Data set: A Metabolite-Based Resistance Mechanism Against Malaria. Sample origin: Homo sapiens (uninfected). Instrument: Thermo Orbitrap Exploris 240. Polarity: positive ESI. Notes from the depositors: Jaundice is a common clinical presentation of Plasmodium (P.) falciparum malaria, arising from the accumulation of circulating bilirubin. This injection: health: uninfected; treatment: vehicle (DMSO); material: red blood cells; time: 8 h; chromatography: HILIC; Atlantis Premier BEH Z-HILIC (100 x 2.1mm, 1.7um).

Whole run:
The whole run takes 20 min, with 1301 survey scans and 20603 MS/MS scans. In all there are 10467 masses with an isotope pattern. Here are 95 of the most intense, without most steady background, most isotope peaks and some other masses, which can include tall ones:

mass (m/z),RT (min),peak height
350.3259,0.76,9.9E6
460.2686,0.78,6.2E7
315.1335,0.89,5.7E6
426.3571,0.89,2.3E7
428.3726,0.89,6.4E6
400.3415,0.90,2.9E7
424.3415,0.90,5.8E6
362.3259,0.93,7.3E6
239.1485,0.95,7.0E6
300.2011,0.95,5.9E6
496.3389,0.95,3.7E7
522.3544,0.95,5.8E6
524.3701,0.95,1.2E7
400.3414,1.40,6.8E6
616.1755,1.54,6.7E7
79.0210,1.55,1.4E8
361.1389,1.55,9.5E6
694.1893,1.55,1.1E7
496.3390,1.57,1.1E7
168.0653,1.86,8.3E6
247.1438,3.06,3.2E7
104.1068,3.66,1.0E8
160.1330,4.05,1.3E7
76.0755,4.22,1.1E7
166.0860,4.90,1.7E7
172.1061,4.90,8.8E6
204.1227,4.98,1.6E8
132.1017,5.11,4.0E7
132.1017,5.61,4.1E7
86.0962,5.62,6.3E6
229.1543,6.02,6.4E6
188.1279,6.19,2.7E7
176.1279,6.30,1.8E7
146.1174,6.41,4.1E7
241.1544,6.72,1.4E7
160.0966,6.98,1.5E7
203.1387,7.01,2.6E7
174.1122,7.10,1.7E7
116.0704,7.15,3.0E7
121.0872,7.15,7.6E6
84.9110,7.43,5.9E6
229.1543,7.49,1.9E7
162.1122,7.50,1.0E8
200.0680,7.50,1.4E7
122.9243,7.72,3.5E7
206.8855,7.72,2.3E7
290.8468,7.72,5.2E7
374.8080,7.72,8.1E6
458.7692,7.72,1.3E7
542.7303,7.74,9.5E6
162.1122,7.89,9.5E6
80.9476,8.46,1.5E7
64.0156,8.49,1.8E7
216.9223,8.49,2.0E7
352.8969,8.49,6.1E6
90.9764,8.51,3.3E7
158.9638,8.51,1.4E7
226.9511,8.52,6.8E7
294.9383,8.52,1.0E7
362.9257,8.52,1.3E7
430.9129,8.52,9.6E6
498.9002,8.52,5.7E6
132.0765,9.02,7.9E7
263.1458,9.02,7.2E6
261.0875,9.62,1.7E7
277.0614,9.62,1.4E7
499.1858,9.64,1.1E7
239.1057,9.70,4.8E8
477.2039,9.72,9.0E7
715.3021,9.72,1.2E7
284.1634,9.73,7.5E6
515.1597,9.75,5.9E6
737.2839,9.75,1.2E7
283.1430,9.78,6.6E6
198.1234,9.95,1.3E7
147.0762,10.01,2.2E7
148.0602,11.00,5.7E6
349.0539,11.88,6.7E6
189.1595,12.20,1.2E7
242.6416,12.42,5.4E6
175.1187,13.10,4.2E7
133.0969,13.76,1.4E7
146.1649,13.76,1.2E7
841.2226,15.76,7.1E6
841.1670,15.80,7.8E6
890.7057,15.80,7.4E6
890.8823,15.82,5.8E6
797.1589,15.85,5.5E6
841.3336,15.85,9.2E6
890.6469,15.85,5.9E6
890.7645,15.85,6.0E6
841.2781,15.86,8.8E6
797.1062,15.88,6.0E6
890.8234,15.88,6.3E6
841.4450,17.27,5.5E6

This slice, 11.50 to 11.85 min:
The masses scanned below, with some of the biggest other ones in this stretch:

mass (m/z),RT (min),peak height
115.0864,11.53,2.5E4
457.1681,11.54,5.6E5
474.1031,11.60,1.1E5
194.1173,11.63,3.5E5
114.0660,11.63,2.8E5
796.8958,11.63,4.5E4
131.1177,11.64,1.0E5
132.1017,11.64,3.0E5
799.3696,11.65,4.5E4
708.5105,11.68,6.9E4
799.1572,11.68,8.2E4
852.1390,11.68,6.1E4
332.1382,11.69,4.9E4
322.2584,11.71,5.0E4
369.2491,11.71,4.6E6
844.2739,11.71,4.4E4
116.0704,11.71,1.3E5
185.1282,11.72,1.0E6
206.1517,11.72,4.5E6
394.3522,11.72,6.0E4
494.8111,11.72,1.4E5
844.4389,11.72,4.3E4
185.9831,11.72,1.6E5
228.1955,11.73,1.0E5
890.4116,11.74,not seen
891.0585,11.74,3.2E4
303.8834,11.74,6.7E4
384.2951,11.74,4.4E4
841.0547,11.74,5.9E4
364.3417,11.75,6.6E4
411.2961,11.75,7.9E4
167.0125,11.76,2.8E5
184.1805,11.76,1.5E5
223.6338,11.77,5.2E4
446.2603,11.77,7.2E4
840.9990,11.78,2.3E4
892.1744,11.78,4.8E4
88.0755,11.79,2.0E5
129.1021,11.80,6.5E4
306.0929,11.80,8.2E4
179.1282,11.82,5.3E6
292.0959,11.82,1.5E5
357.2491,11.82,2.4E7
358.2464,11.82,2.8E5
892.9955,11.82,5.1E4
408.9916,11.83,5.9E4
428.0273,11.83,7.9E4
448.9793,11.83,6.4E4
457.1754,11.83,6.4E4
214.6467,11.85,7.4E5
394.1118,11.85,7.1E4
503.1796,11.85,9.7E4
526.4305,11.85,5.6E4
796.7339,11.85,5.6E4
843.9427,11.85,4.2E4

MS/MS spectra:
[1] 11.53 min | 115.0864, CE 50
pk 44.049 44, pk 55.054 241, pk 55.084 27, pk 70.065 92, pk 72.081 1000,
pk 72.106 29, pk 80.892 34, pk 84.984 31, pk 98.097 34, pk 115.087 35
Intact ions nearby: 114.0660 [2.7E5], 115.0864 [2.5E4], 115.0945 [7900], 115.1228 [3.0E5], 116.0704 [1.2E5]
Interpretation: Likely formula C5H10N2O ([M+H]+, ion C5H11N2O+). Estimated probability 0.89. The spectrum may be mixed.
Peak formulas, by exact mass:
  115.087: precursor
  72.081: C4H10N+ (HNCO lost)
  70.065: C4H8N+ (CH3NO lost)
  55.054: C4H7+ (CH4N2O lost)
  44.049: C2H6N+ (C3H5NO lost)

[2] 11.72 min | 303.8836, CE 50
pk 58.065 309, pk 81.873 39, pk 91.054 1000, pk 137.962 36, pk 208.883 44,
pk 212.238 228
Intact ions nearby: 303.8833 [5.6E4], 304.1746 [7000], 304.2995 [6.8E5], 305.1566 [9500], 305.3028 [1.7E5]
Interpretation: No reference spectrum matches. No confident formula. Low-mass fragments fit 91.054 C7H7+, 58.065 C3H8N+. Possible markers: 91.054 (benzyl or tropylium). The spectrum may be mixed.

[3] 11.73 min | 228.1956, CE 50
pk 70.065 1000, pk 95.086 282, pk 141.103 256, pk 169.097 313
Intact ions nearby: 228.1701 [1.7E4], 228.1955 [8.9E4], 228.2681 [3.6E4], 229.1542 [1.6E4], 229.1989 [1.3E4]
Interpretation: Likely formula C13H25NO2 ([M+H]+, ion C13H26NO2+). Estimated probability 0.80.
Peak formulas, by exact mass:
  95.086: C7H11+ (C6H15NO2 lost)
  70.065: C4H8N+ (C9H18O2 lost)
Possible structures for C13H25NO2 [M+H]+ (probability):
  CCCCCC(CC)N1CCCC1C(=O)O: 0.13
  other: 0.87

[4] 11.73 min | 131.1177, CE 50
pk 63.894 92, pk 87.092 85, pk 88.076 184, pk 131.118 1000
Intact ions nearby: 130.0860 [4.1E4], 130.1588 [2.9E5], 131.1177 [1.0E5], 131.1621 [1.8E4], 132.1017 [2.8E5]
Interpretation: Likely formula C6H14N2O ([M+H]+, ion C6H15N2O+). Estimated probability 0.87.
Peak formulas, by exact mass:
  131.118: precursor
  88.076: C4H10NO+ (C2H5N lost)
  87.092: C4H11N2+ (C2H4O lost)

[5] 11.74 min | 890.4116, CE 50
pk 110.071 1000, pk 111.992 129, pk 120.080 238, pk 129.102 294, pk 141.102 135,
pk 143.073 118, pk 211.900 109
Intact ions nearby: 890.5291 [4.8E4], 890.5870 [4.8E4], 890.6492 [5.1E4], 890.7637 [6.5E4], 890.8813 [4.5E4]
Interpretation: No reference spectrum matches. No confident formula. Low-mass fragments fit 141.102 C7H13N2O+, 129.102 C6H13N2O+, 120.080 C8H10N+, 110.071 C5H8N3+. Possible markers: 120.080 (phenylalanine immonium), 110.071 (histidine immonium).

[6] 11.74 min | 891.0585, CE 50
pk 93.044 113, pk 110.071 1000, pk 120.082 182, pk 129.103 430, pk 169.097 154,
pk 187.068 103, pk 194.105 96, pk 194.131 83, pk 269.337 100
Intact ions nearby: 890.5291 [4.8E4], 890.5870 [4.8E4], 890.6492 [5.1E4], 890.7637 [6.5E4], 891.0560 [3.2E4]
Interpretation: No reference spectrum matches. No confident formula. Low-mass fragments fit 169.097 C8H13N2O2+, 110.071 C5H8N3+, 93.044 C5H5N2+. Possible markers: 110.071 (histidine immonium). The spectrum may be mixed.

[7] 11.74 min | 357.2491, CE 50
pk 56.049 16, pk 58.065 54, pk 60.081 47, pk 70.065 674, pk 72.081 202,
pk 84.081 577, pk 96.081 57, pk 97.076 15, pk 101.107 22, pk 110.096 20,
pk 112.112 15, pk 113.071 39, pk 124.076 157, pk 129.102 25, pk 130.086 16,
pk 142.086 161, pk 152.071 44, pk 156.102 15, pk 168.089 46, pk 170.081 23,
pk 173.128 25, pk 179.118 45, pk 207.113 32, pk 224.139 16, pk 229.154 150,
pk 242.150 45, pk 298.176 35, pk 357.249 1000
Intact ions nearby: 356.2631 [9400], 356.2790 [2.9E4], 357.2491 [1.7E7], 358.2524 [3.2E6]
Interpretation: Likely formula C17H32N4O4 ([M+H]+, ion C17H33N4O4+). This spectrum alone may not be enough to confirm it. Estimated probability 0.70.
Peak formulas, by exact mass:
  357.249: precursor
  298.176: C14H24N3O4+ (C3H9N lost)
  242.150: C11H20N3O3+ (C6H13NO lost)
  229.154: C11H21N2O3+ (C6H12N2O lost)
  179.118: C10H15N2O+ (C7H18N2O3 lost)
  152.071: C8H10NO2+
  142.086: C7H12NO2+
  124.076: C7H10NO+
  113.071: C5H9N2O+
  96.081: C6H10N+
  84.081: C5H10N+
  72.081: C4H10N+
  70.065: C4H8N+
  60.081: C3H10N+
  58.065: C3H8N+

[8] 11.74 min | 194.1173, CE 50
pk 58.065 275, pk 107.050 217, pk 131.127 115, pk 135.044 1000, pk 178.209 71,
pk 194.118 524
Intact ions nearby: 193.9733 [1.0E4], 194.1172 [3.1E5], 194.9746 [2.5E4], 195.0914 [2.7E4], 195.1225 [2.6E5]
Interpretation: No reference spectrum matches. No confident formula. Mass differences fit C3H9N to 135.044. Low-mass fragments fit 58.065 C3H8N+.

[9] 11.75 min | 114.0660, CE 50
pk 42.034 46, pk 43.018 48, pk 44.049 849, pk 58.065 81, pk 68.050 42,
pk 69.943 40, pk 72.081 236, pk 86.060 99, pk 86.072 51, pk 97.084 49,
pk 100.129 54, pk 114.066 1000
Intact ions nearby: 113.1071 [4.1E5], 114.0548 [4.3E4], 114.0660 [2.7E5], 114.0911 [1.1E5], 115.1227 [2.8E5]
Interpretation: Likely Creatinine, CN1CC(=O)NC1=N (C4H7N3O, [M+H]+). Estimated probability 0.86. Class: Carboxylic acids and derivatives.
Peak formulas, by exact mass:
  114.066: precursor
  86.072: C3H8N3+ (CO lost)
  58.065: C3H8N+ (CN2O lost)
  44.049: C2H6N+ (C2H2N2O lost)
  43.018: C2H3O+ (C2H5N3 lost)
  42.034: C2H4N+ (C2H4N2O lost)
Possible structures for C4H7N3O [M+H]+ (probability):
  Creatinine, CN1CC(=O)NC1=N: 0.86
  other: 0.14

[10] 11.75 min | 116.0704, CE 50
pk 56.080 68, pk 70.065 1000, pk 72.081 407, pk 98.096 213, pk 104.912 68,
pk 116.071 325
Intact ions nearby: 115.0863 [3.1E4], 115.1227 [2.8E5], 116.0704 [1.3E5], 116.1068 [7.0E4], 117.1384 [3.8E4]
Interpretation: Likely formula C5H9NO2 ([M+H]+, ion C5H10NO2+). Estimated probability 0.87. Class: Carboxylic acids and derivatives.
Peak formulas, by exact mass:
  116.071: precursor
  72.081: C4H10N+ (CO2 lost)
  70.065: C4H8N+ (CH2O2 lost)
Possible structures for C5H9NO2 [M+H]+ (probability):
  Proline, O=C(O)C1CCCN1: 0.37
  other: 0.63

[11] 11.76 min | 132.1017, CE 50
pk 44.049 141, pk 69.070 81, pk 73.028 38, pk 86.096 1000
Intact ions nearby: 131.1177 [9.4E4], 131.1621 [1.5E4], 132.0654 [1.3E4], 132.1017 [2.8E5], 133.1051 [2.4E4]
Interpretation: Likely Leucine, CC(C)CC(N)C(=O)O or a close isomer (C6H13NO2, [M+H]+). Estimated probability 0.82. Class: Carboxylic acids and derivatives.
Peak formulas, by exact mass:
  86.096: C5H12N+ (CH2O2 lost)
  69.070: C5H9+ (CH5NO2 lost)
  44.049: C2H6N+ (C4H8O2 lost)

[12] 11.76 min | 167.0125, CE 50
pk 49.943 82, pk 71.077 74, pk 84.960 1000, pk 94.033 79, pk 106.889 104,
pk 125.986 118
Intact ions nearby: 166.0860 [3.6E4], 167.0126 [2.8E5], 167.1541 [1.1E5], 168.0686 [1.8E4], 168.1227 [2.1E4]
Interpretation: Reads as inorganic or metal-containing ion. Estimated probability 0.65.

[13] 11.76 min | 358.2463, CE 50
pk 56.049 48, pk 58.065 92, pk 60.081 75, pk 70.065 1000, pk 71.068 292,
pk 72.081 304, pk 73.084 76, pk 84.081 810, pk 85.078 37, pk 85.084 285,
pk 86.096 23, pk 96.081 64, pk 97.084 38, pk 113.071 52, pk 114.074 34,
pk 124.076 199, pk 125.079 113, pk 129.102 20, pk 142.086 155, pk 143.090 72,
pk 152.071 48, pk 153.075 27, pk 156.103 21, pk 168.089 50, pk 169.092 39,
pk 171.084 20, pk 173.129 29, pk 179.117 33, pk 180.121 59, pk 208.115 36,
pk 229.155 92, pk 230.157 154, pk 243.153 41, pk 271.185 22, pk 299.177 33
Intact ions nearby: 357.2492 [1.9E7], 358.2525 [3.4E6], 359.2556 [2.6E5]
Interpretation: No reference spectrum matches. No confident formula. Low-mass fragments fit 142.086 C7H12NO2+, 124.076 C7H10NO+, 113.071 C5H9N2O+, 96.081 C6H10N+, 84.081 C5H10N+, 72.081 C4H10N+, 70.065 C4H8N+, 60.081 C3H10N+, 58.065 C3H8N+. Possible markers: 84.081 (lysine or pipecolate immonium), 70.065 (proline immonium). The spectrum may be mixed.

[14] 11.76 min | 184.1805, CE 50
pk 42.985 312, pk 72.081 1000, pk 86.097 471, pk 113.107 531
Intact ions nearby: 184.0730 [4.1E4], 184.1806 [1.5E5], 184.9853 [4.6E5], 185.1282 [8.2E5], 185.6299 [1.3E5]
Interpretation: Likely formula C10H21N3 ([M+H]+, ion C10H22N3+). Estimated probability 0.76.
Peak formulas, by exact mass:
  113.107: C6H13N2+ (C4H9N lost)
  86.097: C5H12N+ (C5H10N2 lost)
  72.081: C4H10N+ (C6H12N2 lost)

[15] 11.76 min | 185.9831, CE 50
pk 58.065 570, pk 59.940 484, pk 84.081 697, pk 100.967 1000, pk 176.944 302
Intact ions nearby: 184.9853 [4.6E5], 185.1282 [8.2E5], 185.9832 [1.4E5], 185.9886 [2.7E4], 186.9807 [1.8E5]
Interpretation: Reads as inorganic or metal-containing ion. This scan alone may not settle the call. Estimated probability 0.78. The spectrum may be mixed.

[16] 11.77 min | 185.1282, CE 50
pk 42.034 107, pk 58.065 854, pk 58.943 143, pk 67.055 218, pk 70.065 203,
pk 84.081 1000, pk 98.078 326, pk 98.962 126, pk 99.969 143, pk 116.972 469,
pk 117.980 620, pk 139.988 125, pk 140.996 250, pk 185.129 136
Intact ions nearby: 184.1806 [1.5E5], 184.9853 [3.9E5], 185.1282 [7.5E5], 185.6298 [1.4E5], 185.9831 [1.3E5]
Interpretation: Reads as multiply charged ion. This ion alone may not settle the call. Estimated probability 0.90.

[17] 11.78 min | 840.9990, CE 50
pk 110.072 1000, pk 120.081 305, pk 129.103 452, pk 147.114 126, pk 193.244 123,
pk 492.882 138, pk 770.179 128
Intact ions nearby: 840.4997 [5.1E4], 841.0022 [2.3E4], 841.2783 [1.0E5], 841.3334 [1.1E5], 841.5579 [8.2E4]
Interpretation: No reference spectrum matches. No confident formula. Low-mass fragments fit 129.103 C6H13N2O+, 120.081 C8H10N+, 110.072 C5H8N3+. Possible markers: 120.081 (phenylalanine immonium), 110.072 (histidine immonium). The spectrum may be mixed.

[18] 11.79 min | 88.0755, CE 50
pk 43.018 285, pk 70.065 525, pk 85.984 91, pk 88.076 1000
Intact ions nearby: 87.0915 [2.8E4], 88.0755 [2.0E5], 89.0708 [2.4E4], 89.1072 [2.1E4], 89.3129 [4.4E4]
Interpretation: Likely formula C4H9NO ([M+H]+, ion C4H10NO+). Estimated probability 0.88.
Peak formulas, by exact mass:
  88.076: precursor
  70.065: C4H8N+ (H2O lost)
  43.018: C2H3O+ (C2H7N lost)
Possible structures for C4H9NO [M+H]+ (probability):
  3-aminobut-3-en-2-ol, C=C(N)C(C)O: 0.15
  2-(1-Aziridinyl)ethanol, OCCN1CC1: 0.05
  (1-methylaziridin-2-yl)methanol, CN1CC1CO: 0.04
  other: 0.76

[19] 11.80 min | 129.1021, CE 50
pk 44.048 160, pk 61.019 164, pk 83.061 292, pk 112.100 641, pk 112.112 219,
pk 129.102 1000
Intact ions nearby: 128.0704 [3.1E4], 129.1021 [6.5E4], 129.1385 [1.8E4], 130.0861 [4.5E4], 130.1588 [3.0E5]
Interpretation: Likely formula C6H12N2O ([M+H]+, ion C6H13N2O+). Estimated probability 0.77.
Peak formulas, by exact mass:
  129.102: precursor
  83.061: C4H7N2+ (C2H6O lost)
Possible structures for C6H12N2O [M+H]+ (probability):
  N-(3,4,5,6-tetrahydro-2H-azepin-7-yl)hydroxylamine, ONC1=NCCCCC1: 0.28
  CCC1=NCCCN1O: 0.03
  other: 0.69

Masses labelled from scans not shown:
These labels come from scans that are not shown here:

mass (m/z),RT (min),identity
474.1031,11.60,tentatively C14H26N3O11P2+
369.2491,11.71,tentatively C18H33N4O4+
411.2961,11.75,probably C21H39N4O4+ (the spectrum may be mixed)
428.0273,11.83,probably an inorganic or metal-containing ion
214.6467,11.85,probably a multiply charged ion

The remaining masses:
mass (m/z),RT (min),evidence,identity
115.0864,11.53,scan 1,probably C5H10N2O [M+H]+ (the spectrum may be mixed)
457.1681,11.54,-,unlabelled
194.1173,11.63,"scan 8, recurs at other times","unlabelled (perhaps background, or a peak's tail)"
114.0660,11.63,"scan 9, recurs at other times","likely Creatinine, C4H7N3O [M+H]+ (perhaps background, or a peak's tail)"
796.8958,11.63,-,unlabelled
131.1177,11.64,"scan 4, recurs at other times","probably C6H14N2O [M+H]+ (perhaps background, or a peak's tail)"
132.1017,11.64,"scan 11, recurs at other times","likely Leucine or an isomer, C6H13NO2 [M+H]+ (perhaps background, or a peak's tail)"
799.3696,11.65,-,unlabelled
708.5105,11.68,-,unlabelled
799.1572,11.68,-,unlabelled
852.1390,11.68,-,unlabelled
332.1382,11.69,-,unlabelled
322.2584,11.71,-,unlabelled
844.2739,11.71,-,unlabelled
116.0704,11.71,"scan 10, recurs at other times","probably C5H9NO2 [M+H]+ (perhaps background, or a peak's tail)"
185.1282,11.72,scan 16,probably a multiply charged ion
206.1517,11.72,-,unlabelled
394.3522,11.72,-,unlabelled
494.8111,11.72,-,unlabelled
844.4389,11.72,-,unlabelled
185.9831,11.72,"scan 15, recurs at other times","probably an inorganic or metal-containing ion (perhaps background, or a peak's tail)"
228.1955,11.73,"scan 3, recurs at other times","probably C13H25NO2 [M+H]+ (perhaps background, or a peak's tail)"
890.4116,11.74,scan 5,unlabelled
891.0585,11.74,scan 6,unlabelled
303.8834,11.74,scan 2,unlabelled
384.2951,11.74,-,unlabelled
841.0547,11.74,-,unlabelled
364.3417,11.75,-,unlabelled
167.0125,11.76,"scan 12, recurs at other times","probably an inorganic or metal-containing ion (perhaps background, or a peak's tail)"
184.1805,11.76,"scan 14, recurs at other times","probably C10H21N3 [M+H]+ (perhaps background, or a peak's tail)"
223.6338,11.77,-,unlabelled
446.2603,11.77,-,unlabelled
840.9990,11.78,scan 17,unlabelled
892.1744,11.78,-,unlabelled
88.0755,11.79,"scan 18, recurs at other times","probably C4H9NO [M+H]+ (perhaps background, or a peak's tail)"
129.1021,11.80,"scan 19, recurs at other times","probably C6H12N2O [M+H]+ (perhaps background, or a peak's tail)"
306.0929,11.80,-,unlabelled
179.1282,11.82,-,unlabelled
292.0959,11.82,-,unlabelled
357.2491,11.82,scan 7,probably C17H32N4O4 [M+H]+
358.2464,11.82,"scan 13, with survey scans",probably an isotope peak of 357.2491
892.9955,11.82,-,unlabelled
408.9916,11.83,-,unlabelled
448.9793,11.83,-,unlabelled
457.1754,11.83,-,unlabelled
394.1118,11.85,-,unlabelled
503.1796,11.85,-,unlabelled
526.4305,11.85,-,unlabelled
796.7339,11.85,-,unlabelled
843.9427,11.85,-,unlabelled